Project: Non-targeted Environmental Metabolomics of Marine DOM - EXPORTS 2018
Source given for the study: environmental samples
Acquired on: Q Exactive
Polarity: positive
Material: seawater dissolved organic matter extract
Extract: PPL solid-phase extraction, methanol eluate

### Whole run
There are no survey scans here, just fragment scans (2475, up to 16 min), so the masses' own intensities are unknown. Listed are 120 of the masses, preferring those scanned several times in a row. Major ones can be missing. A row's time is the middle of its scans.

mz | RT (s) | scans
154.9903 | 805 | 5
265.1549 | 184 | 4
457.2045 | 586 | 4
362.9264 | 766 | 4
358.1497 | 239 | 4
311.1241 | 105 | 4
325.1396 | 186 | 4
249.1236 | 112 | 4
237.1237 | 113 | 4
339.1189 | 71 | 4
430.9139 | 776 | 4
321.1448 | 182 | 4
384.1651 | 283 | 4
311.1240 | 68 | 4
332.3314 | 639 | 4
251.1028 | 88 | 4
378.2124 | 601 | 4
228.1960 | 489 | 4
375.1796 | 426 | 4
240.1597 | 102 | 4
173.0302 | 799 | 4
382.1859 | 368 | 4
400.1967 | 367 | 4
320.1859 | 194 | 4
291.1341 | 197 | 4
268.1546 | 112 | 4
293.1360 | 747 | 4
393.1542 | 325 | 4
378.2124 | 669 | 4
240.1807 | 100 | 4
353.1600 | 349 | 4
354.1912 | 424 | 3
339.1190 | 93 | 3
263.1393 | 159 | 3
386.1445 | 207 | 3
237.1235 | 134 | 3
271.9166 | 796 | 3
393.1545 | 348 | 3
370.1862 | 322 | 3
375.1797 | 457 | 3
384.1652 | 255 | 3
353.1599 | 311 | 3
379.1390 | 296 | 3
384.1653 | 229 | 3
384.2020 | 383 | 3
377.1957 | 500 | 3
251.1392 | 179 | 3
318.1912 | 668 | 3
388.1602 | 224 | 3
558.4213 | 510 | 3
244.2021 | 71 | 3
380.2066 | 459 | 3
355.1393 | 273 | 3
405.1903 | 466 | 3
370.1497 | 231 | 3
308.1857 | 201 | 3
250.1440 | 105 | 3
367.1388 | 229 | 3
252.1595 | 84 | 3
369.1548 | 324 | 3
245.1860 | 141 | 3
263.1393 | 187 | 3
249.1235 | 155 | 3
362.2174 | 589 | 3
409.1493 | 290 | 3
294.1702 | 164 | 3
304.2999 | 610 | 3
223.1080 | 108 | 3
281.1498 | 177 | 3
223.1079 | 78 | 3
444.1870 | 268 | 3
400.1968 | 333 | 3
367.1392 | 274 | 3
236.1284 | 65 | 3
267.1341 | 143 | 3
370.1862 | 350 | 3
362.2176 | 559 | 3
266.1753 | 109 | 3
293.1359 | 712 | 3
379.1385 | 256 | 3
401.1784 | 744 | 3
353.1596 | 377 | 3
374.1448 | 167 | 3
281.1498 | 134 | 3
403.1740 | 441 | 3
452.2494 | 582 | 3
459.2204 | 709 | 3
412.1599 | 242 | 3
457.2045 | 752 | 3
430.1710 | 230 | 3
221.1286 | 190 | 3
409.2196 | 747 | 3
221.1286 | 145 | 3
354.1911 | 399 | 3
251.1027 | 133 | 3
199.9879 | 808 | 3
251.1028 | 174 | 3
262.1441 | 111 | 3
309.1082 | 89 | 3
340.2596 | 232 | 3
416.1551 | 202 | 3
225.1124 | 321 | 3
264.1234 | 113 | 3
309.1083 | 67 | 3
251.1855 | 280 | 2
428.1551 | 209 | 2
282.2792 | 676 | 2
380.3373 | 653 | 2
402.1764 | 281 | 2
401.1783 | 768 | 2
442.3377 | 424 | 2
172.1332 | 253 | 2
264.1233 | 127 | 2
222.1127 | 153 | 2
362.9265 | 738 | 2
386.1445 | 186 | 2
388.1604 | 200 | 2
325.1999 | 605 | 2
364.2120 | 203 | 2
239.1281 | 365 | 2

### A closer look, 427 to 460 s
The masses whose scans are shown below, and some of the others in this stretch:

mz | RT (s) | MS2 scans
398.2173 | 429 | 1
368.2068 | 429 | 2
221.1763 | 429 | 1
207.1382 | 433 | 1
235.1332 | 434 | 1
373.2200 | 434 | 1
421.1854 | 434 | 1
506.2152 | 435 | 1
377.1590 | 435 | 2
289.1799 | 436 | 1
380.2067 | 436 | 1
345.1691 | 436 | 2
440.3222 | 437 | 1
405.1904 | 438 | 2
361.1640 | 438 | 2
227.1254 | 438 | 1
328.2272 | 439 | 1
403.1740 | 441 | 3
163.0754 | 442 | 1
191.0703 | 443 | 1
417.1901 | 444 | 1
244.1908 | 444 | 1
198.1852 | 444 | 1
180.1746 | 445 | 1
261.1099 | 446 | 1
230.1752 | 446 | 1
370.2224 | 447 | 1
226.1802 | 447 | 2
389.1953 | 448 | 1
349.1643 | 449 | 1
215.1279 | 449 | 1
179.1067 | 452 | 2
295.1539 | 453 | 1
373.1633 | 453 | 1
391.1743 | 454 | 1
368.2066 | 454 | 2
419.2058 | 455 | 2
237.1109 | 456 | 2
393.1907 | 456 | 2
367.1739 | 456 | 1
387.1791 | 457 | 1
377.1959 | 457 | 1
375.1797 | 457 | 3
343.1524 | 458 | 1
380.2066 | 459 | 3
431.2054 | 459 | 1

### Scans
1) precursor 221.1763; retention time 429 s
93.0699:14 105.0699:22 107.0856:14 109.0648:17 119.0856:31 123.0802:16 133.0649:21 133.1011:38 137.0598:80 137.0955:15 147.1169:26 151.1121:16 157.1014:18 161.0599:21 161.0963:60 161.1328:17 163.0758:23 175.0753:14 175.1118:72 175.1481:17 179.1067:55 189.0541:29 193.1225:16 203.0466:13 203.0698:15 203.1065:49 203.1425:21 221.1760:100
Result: Fragments with one fitting formula: 161.1328 C12H17+, 151.1121 C10H15O+, 147.1169 C11H15+.

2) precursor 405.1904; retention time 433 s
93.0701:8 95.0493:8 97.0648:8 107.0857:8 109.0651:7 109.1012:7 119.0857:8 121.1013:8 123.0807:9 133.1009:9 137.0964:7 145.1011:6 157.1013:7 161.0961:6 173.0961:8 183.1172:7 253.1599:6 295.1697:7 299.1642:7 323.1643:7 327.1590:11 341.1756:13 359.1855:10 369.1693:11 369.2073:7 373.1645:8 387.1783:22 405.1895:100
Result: Likely formula C22H28O7 ([M+H]+, ion C22H29O7+).
Peak formulas, by exact mass:
  93.0701 = C7H9+
  95.0493 = C6H7O+
  97.0648 = C6H9O+
  107.0857 = C8H11+
  109.0651 = C7H9O+
  109.1012 = C8H13+
  119.0857 = C9H11+
  121.1013 = C9H13+
  133.1009 = C10H13+
  137.0964 = C9H13O+
  145.1011 = C11H13+
  157.1013 = C12H13+
  161.0961 = C11H13O+
  173.0961 = C12H13O+
  183.1172 = C14H15+
  295.1697 = C20H23O2+
  299.1642 = C19H23O3+
  323.1643 = C21H23O3+
  327.1590 = C20H23O4+
  341.1756 = C21H25O4+
  359.1855 = C21H27O5+
  369.1693 = C22H25O5+
  373.1645 = C21H25O6+
  405.1895 = C22H29O7+ precursor

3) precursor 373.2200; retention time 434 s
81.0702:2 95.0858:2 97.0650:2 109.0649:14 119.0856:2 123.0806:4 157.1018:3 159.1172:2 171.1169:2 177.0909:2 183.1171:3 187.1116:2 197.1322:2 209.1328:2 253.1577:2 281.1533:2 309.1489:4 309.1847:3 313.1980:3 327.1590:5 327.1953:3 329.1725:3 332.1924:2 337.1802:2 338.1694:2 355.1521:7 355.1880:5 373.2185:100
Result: Likely formula C17H34O7 ([M+Na]+, ion C17H34NaO7+). Another ion of the same compound would help confirm this.
Peak formulas, by exact mass:
  81.0702 = C6H9+
  95.0858 = C7H11+
  97.0650 = C6H9O+
  109.0649 = C7H9O+
  119.0856 = C9H11+
  157.1018 = C12H13+
  159.1172 = C12H15+
  171.1169 = C13H15+
  177.0909 = C11H13O2+
  183.1171 = C14H15+
  187.1116 = C13H15O+
  197.1322 = C15H17+
  313.1980 = C15H30NaO5+
  373.2185 = C17H34NaO7+ precursor

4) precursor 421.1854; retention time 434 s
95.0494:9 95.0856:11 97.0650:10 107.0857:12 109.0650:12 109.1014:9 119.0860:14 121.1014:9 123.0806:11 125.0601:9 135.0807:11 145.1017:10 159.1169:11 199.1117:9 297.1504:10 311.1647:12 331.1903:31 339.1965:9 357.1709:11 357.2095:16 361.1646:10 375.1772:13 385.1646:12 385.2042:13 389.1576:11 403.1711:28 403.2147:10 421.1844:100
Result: Best ion formula, uncertain: C22H29O8+.
Peak formulas, by exact mass:
  95.0494 = C6H7O+
  95.0856 = C7H11+
  97.0650 = C6H9O+
  107.0857 = C8H11+
  109.0650 = C7H9O+
  109.1014 = C8H13+
  119.0860 = C9H11+
  121.1014 = C9H13+
  125.0601 = C7H9O2+
  135.0807 = C9H11O+
  145.1017 = C11H13+
  159.1169 = C12H15+
  199.1117 = C14H15O+
  311.1647 = C20H23O3+
  331.1903 = C20H27O4+
  361.1646 = C20H25O6+
  385.1646 = C22H25O6+
  421.1844 = C22H29O8+ precursor

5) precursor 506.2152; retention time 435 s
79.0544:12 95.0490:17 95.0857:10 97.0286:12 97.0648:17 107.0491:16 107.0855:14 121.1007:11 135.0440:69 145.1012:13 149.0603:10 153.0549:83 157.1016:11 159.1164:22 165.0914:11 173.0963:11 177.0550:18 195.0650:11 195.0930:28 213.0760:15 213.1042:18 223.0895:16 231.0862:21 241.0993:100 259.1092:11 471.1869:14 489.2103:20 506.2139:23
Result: Fragments with one fitting formula: 165.0914 C10H13O2+, 157.1016 C12H13+, 153.0549 C8H9O3+, 145.1012 C11H13+, 107.0855 C8H11+, 107.0491 C7H7O+, 97.0648 C6H9O+, 97.0286 C5H5O2+, 95.0857 C7H11+, 95.0490 C6H7O+, 79.0544 C6H7+.

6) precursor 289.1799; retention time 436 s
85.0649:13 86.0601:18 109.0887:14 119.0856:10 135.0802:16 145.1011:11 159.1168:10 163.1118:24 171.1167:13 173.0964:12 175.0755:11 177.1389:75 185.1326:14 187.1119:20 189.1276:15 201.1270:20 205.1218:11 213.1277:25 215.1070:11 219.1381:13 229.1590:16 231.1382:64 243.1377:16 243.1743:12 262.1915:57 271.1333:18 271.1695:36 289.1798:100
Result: Ion formula C18H25O3+; adduct and structure open.
Peak formulas, by exact mass:
  85.0649 = C5H9O+
  119.0856 = C9H11+
  135.0802 = C9H11O+
  145.1011 = C11H13+
  159.1168 = C12H15+
  163.1118 = C11H15O+
  171.1167 = C13H15+
  173.0964 = C12H13O+
  175.0755 = C11H11O2+
  185.1326 = C14H17+
  187.1119 = C13H15O+
  189.1276 = C13H17O+
  201.1270 = C14H17O+
  205.1218 = C13H17O2+
  213.1277 = C15H17O+
  215.1070 = C14H15O2+
  219.1381 = C14H19O2+
  229.1590 = C16H21O+
  231.1382 = C15H19O2+
  243.1377 = C16H19O2+
  243.1743 = C17H23O+
  271.1695 = C18H23O2+
  289.1798 = C18H25O3+ precursor

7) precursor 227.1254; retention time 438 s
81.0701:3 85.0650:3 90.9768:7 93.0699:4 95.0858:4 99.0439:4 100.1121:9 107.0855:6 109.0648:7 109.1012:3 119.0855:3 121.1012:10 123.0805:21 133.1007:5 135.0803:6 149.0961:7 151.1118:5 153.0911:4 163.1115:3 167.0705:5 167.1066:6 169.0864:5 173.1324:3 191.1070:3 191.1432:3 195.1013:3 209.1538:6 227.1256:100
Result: Best ion formula, uncertain: C10H20NaO4+.
Peak formulas, by exact mass:
  81.0701 = C6H9+
  85.0650 = C5H9O+
  93.0699 = C7H9+
  95.0858 = C7H11+
  99.0439 = C5H7O2+
  107.0855 = C8H11+
  109.0648 = C7H9O+
  109.1012 = C8H13+
  119.0855 = C9H11+
  121.1012 = C9H13+
  133.1007 = C10H13+
  135.0803 = C9H11O+
  149.0961 = C10H13O+
  151.1118 = C10H15O+
  153.0911 = C9H13O2+
  167.1066 = C10H15O2+
  227.1256 = C10H20NaO4+ precursor

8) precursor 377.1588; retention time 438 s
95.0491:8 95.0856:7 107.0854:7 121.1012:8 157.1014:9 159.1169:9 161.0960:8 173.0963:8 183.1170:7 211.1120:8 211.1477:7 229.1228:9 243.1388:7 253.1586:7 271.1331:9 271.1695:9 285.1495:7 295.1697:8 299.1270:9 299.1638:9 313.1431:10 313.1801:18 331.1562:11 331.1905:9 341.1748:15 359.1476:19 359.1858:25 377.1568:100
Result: Neutral losses: H2O to 359.1476, CH2O2 + H2O to 313.1431. Fragments with one fitting formula: 159.1169 C12H15+, 157.1014 C12H13+, 121.1012 C9H13+, 107.0854 C8H11+, 95.0856 C7H11+, 95.0491 C6H7O+.

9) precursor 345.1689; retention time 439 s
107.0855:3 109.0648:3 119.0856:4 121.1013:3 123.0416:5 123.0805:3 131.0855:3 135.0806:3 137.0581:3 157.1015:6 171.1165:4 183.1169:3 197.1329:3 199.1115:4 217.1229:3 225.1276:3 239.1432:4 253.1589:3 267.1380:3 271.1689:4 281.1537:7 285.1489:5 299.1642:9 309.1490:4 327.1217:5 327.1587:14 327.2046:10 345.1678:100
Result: Best ion formula, uncertain: C20H25O5+.
Peak formulas, by exact mass:
  107.0855 = C8H11+
  109.0648 = C7H9O+
  119.0856 = C9H11+
  121.1013 = C9H13+
  131.0855 = C10H11+
  135.0806 = C9H11O+
  157.1015 = C12H13+
  171.1165 = C13H15+
  183.1169 = C14H15+
  197.1329 = C15H17+
  199.1115 = C14H15O+
  217.1229 = C14H17O2+
  225.1276 = C16H17O+
  239.1432 = C17H19O+
  253.1589 = C18H21O+
  267.1380 = C18H19O2+
  271.1689 = C18H23O2+
  281.1537 = C19H21O2+
  285.1489 = C18H21O3+
  299.1642 = C19H23O3+
  309.1490 = C20H21O3+
  327.1587 = C20H23O4+
  345.1678 = C20H25O5+ precursor

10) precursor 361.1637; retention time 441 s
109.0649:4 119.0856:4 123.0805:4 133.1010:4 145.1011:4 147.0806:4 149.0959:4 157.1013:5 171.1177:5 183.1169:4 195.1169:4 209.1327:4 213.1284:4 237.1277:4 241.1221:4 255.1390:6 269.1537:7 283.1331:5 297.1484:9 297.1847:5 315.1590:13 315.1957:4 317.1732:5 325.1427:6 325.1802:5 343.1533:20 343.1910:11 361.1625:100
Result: Neutral losses: H2O to 343.1533, 2 H2O to 325.1427, CH2O2 to 315.1590, CH2O2 + H2O to 297.1484. Fragments with one fitting formula: 157.1013 C12H13+, 149.0959 C10H13O+, 145.1011 C11H13+, 133.1010 C10H13+, 119.0856 C9H11+, 109.0649 C7H9O+.

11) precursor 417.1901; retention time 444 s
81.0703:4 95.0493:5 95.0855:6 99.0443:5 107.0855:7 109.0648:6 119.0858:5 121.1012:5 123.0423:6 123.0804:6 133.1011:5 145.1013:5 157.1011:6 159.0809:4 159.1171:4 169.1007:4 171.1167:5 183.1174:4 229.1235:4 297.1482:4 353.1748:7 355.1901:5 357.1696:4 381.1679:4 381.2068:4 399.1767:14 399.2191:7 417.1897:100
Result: Best ion formula, uncertain: C23H29O7+. This scan alone may not settle the call.
Peak formulas, by exact mass:
  81.0703 = C6H9+
  95.0493 = C6H7O+
  95.0855 = C7H11+
  99.0443 = C5H7O2+
  107.0855 = C8H11+
  109.0648 = C7H9O+
  119.0858 = C9H11+
  121.1012 = C9H13+
  133.1011 = C10H13+
  145.1013 = C11H13+
  157.1011 = C12H13+
  159.0809 = C11H11O+
  159.1171 = C12H15+
  169.1007 = C13H13+
  171.1167 = C13H15+
  183.1174 = C14H15+
  297.1482 = C19H21O3+
  353.1748 = C22H25O4+
  355.1901 = C22H27O4+
  357.1696 = C21H25O5+
  417.1897 = C23H29O7+ precursor

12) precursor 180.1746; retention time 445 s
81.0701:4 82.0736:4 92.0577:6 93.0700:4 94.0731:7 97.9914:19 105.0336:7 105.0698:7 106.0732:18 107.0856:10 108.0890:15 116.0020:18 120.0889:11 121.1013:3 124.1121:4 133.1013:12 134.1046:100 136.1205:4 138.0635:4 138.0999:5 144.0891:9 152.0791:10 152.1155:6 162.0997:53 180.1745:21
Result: Best ion formula, uncertain: C12H22N+. May be an in-source fragment.

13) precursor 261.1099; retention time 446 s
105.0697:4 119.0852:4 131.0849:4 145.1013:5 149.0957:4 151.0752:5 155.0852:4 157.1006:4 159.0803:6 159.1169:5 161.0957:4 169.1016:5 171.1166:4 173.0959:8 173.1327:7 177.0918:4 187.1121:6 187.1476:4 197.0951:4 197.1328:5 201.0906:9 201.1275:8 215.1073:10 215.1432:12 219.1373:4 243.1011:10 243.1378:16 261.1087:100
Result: Likely formula C13H18O4 ([M+Na]+, ion C13H18NaO4+).
Peak formulas, by exact mass:
  105.0697 = C8H9+
  119.0852 = C9H11+
  131.0849 = C10H11+
  145.1013 = C11H13+
  149.0957 = C10H13O+
  151.0752 = C9H11O2+
  155.0852 = C12H11+
  157.1006 = C12H13+
  159.0803 = C11H11O+
  159.1169 = C12H15+
  161.0957 = C11H13O+
  169.1016 = C13H13+
  173.0959 = C12H13O+
  177.0918 = C11H13O2+
  187.1121 = C13H15O+
  201.0906 = C13H13O2+
  261.1087 = C13H18NaO4+ precursor

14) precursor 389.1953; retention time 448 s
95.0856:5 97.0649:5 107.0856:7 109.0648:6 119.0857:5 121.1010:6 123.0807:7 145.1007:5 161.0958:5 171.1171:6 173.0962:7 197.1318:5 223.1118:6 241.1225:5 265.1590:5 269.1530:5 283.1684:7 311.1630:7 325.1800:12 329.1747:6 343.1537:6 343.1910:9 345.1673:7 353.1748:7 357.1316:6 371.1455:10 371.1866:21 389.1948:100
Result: Likely formula C22H28O6 ([M+H]+, ion C22H29O6+).
Peak formulas, by exact mass:
  95.0856 = C7H11+
  97.0649 = C6H9O+
  107.0856 = C8H11+
  109.0648 = C7H9O+
  119.0857 = C9H11+
  121.1010 = C9H13+
  145.1007 = C11H13+
  161.0958 = C11H13O+
  171.1171 = C13H15+
  173.0962 = C12H13O+
  197.1318 = C15H17+
  223.1118 = C16H15O+
  241.1225 = C16H17O2+
  265.1590 = C19H21O+
  269.1530 = C18H21O2+
  325.1800 = C21H25O3+
  329.1747 = C20H25O4+
  343.1537 = C20H23O5+
  343.1910 = C21H27O4+
  353.1748 = C22H25O4+
  389.1948 = C22H29O6+ precursor

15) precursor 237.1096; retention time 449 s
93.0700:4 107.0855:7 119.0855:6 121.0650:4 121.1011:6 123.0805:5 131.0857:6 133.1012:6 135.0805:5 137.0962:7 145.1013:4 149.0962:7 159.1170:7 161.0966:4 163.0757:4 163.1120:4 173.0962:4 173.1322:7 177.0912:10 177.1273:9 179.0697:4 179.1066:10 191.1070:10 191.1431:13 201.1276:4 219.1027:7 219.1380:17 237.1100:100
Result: Best ion formula, uncertain: C11H18NaO4+.
Peak formulas, by exact mass:
  93.0700 = C7H9+
  107.0855 = C8H11+
  119.0855 = C9H11+
  121.0650 = C8H9O+
  121.1011 = C9H13+
  131.0857 = C10H11+
  133.1012 = C10H13+
  135.0805 = C9H11O+
  137.0962 = C9H13O+
  145.1013 = C11H13+
  149.0962 = C10H13O+
  161.0966 = C11H13O+
  163.0757 = C10H11O2+
  163.1120 = C11H15O+
  177.0912 = C11H13O2+
  179.1066 = C11H15O2+
  237.1100 = C11H18NaO4+ precursor

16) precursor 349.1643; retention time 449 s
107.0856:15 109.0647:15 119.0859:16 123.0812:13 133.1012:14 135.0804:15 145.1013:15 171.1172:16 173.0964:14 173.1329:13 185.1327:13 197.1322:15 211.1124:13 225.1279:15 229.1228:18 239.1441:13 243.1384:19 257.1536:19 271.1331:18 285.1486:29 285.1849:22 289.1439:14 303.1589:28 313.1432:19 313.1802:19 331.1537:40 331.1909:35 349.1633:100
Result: Likely formula C19H24O6 ([M+H]+, ion C19H25O6+).
Peak formulas, by exact mass:
  107.0856 = C8H11+
  109.0647 = C7H9O+
  119.0859 = C9H11+
  133.1012 = C10H13+
  135.0804 = C9H11O+
  145.1013 = C11H13+
  171.1172 = C13H15+
  173.0964 = C12H13O+
  173.1329 = C13H17+
  185.1327 = C14H17+
  197.1322 = C15H17+
  211.1124 = C15H15O+
  225.1279 = C16H17O+
  229.1228 = C15H17O2+
  239.1441 = C17H19O+
  243.1384 = C16H19O2+
  257.1536 = C17H21O2+
  271.1331 = C17H19O3+
  285.1486 = C18H21O3+
  289.1439 = C17H21O4+
  303.1589 = C18H23O4+
  313.1432 = C19H21O4+
  331.1537 = C19H23O5+
  349.1633 = C19H25O6+ precursor

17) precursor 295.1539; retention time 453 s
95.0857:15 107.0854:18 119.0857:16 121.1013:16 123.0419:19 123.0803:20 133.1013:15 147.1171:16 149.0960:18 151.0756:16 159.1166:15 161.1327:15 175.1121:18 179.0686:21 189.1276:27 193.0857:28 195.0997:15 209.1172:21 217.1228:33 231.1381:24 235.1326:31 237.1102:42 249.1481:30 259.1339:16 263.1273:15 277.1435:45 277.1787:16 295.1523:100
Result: Neutral losses: H2O to 277.1435, CH2O2 to 249.1481, C2H4O2 to 235.1326, CH2O2 + H2O to 231.1381. Fragments with one fitting formula: 161.1327 C12H17+, 159.1166 C12H15+, 151.0756 C9H11O2+, 149.0960 C10H13O+, 147.1171 C11H15+, 133.1013 C10H13+, 121.1013 C9H13+, 119.0857 C9H11+, 107.0854 C8H11+, 95.0857 C7H11+.

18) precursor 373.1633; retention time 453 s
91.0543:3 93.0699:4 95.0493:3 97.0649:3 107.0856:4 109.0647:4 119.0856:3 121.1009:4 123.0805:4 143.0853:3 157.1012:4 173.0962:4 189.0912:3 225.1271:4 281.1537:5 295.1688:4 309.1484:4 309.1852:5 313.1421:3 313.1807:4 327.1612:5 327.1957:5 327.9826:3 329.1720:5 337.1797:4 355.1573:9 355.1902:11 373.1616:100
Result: Best ion formula, uncertain: C19H26NaO6+. Another ion of the same compound would help confirm this.
Peak formulas, by exact mass:
  91.0543 = C7H7+
  93.0699 = C7H9+
  95.0493 = C6H7O+
  97.0649 = C6H9O+
  107.0856 = C8H11+
  109.0647 = C7H9O+
  119.0856 = C9H11+
  121.1009 = C9H13+
  143.0853 = C11H11+
  157.1012 = C12H13+
  173.0962 = C12H13O+
  189.0912 = C12H13O2+
  225.1271 = C16H17O+
  281.1537 = C19H21O2+
  313.1421 = C17H22NaO4+
  329.1720 = C18H26NaO4+
  373.1616 = C19H26NaO6+ precursor

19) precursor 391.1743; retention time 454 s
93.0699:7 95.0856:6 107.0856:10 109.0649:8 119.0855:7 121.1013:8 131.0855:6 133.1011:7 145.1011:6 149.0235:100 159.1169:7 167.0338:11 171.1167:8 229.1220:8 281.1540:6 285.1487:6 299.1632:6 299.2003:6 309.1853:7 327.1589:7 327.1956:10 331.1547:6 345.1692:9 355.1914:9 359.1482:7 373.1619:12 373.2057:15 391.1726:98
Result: Formula candidates: C21H27O7+, score 0.61. If right, neutral C21H26O7, [M+H]+. Under C21H27O7+: assigned product ions: 359.1482 C20H23O6+, 345.1692 C20H25O5+, 331.1547 C19H23O5+, 327.1589 C20H23O4+, 285.1487 C18H21O3+, 281.1540 C19H21O2+, 229.1220 C15H17O2+, 171.1167 C13H15+, 167.0338 C8H7O4+, 159.1169 C12H15+, 149.0235 C8H5O3+, 145.1011 C11H13+, 133.1011 C10H13+, 131.0855 C10H11+, 121.1013 C9H13+, 119.0855 C9H11+, 109.0649 C7H9O+, 107.0856 C8H11+, 95.0856 C7H11+, 93.0699 C7H9+.

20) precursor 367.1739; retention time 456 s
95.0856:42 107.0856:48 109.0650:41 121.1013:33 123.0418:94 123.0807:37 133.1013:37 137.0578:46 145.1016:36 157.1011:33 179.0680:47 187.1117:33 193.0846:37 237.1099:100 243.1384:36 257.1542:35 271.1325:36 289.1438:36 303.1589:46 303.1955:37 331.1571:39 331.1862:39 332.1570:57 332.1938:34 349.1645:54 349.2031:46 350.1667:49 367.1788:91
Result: Best ion formula, uncertain: C19H27O7+. This scan alone may not settle the call.
Peak formulas, by exact mass:
  95.0856 = C7H11+
  107.0856 = C8H11+
  109.0650 = C7H9O+
  121.1013 = C9H13+
  133.1013 = C10H13+
  145.1016 = C11H13+
  157.1011 = C12H13+
  187.1117 = C13H15O+
  243.1384 = C16H19O2+
  257.1542 = C17H21O2+
  271.1325 = C17H19O3+
  289.1438 = C17H21O4+
  303.1589 = C18H23O4+
  349.1645 = C19H25O6+
  367.1788 = C19H27O7+ precursor

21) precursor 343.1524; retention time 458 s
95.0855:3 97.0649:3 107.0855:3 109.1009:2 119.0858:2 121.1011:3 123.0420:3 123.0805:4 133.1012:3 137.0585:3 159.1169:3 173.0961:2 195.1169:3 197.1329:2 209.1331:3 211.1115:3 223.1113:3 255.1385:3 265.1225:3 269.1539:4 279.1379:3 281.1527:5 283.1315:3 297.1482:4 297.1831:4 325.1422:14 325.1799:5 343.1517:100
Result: Likely formula C18H24O5 ([M+Na]+, ion C18H24NaO5+). Another ion of the same compound would help confirm this.
Peak formulas, by exact mass:
  95.0855 = C7H11+
  97.0649 = C6H9O+
  107.0855 = C8H11+
  109.1009 = C8H13+
  119.0858 = C9H11+
  121.1011 = C9H13+
  123.0420 = C5H8NaO2+
  133.1012 = C10H13+
  159.1169 = C12H15+
  173.0961 = C12H13O+
  195.1169 = C15H15+
  197.1329 = C15H17+
  209.1331 = C16H17+
  211.1115 = C15H15O+
  223.1113 = C16H15O+
  255.1385 = C17H19O2+
  265.1225 = C18H17O2+
  269.1539 = C18H21O2+
  283.1315 = C16H20NaO3+
  325.1422 = C18H22NaO4+
  343.1517 = C18H24NaO5+ precursor

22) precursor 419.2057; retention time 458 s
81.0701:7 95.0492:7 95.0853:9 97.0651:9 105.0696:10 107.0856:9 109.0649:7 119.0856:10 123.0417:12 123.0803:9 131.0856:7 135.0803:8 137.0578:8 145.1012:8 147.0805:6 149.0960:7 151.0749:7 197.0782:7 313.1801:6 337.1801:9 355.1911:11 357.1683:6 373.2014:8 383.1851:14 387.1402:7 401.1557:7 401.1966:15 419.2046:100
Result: Ion formula C23H31O7+; adduct and structure open. This scan alone may not settle the call.
Peak formulas, by exact mass:
  81.0701 = C6H9+
  95.0492 = C6H7O+
  95.0853 = C7H11+
  97.0651 = C6H9O+
  105.0696 = C8H9+
  107.0856 = C8H11+
  109.0649 = C7H9O+
  119.0856 = C9H11+
  131.0856 = C10H11+
  135.0803 = C9H11O+
  145.1012 = C11H13+
  147.0805 = C10H11O+
  149.0960 = C10H13O+
  151.0749 = C9H11O2+
  313.1801 = C20H25O3+
  337.1801 = C22H25O3+
  355.1911 = C22H27O4+
  373.2014 = C22H29O5+
  383.1851 = C23H27O5+
  401.1966 = C23H29O6+
  419.2046 = C23H31O7+ precursor

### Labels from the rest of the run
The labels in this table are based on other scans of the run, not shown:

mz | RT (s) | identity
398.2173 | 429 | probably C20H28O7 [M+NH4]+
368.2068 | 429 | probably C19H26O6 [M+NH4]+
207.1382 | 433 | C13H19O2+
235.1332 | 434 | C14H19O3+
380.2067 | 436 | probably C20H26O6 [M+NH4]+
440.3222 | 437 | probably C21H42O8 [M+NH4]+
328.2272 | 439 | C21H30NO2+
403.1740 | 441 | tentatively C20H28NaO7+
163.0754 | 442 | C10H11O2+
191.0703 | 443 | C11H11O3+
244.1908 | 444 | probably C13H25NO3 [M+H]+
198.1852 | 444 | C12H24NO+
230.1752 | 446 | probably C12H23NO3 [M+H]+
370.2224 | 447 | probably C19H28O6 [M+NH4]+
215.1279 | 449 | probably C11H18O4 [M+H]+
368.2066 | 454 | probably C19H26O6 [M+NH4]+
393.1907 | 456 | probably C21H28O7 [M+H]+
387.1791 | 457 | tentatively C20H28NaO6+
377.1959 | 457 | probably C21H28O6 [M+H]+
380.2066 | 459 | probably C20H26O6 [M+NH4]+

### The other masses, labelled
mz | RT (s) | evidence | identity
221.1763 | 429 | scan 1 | unlabelled
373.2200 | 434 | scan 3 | probably C17H34O7 [M+Na]+
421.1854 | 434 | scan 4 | tentatively C22H29O8+
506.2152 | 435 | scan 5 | unlabelled
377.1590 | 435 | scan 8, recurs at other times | unlabelled (perhaps background, or a peak's tail)
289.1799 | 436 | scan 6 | C18H25O3+
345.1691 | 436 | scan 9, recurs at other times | tentatively C20H25O5+ (perhaps background, or a peak's tail)
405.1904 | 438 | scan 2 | probably C22H28O7 [M+H]+
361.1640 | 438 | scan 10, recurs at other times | unlabelled (perhaps background, or a peak's tail)
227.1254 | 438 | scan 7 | tentatively C10H20NaO4+
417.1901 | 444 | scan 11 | tentatively C23H29O7+
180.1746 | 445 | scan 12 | tentatively C12H22N+
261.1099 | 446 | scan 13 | probably C13H18O4 [M+Na]+
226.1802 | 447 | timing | probably [M+H-H2O]+ of the molecule that gives 244.1908 (C13H25NO3)
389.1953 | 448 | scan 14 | probably C22H28O6 [M+H]+
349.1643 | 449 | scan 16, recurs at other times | probably C19H24O6 [M+H]+ (perhaps background, or a peak's tail)
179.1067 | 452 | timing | probably [M+H-2H2O]+ of the molecule that gives 215.1279 (C11H18O4)
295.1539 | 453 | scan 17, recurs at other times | unlabelled (perhaps background, or a peak's tail)
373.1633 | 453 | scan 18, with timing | probably [M+Na]+ of the molecule that gives 368.2066 (C19H26O6)
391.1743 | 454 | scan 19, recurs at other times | unlabelled (perhaps background, or a peak's tail)
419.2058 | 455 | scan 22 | probably C23H31O7+
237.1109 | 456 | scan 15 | tentatively C11H18NaO4+
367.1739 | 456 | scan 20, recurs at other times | tentatively C19H27O7+ (perhaps background, or a peak's tail)
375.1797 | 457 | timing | probably [M+H-H2O]+ of the molecule that gives 393.1907 (C21H28O7)
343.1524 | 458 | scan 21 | probably C18H24O5 [M+Na]+
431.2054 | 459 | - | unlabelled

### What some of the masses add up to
- At 444 s, 2 masses probably come from one molecule, C13H25NO3: 244.1908 [M+H]+ and 226.1802 [M+H-H2O]+.
- At 449 s, 2 masses probably come from one molecule, C11H18O4: 215.1279 [M+H]+ and 179.1067 [M+H-2H2O]+.
- At 454 s, 2 masses probably come from one molecule, C19H26O6: 368.2066 [M+NH4]+ and 373.1633 [M+Na]+.
- At 456 s, 2 masses probably come from one molecule, C21H28O7: 393.1907 [M+H]+ and 375.1797 [M+H-H2O]+.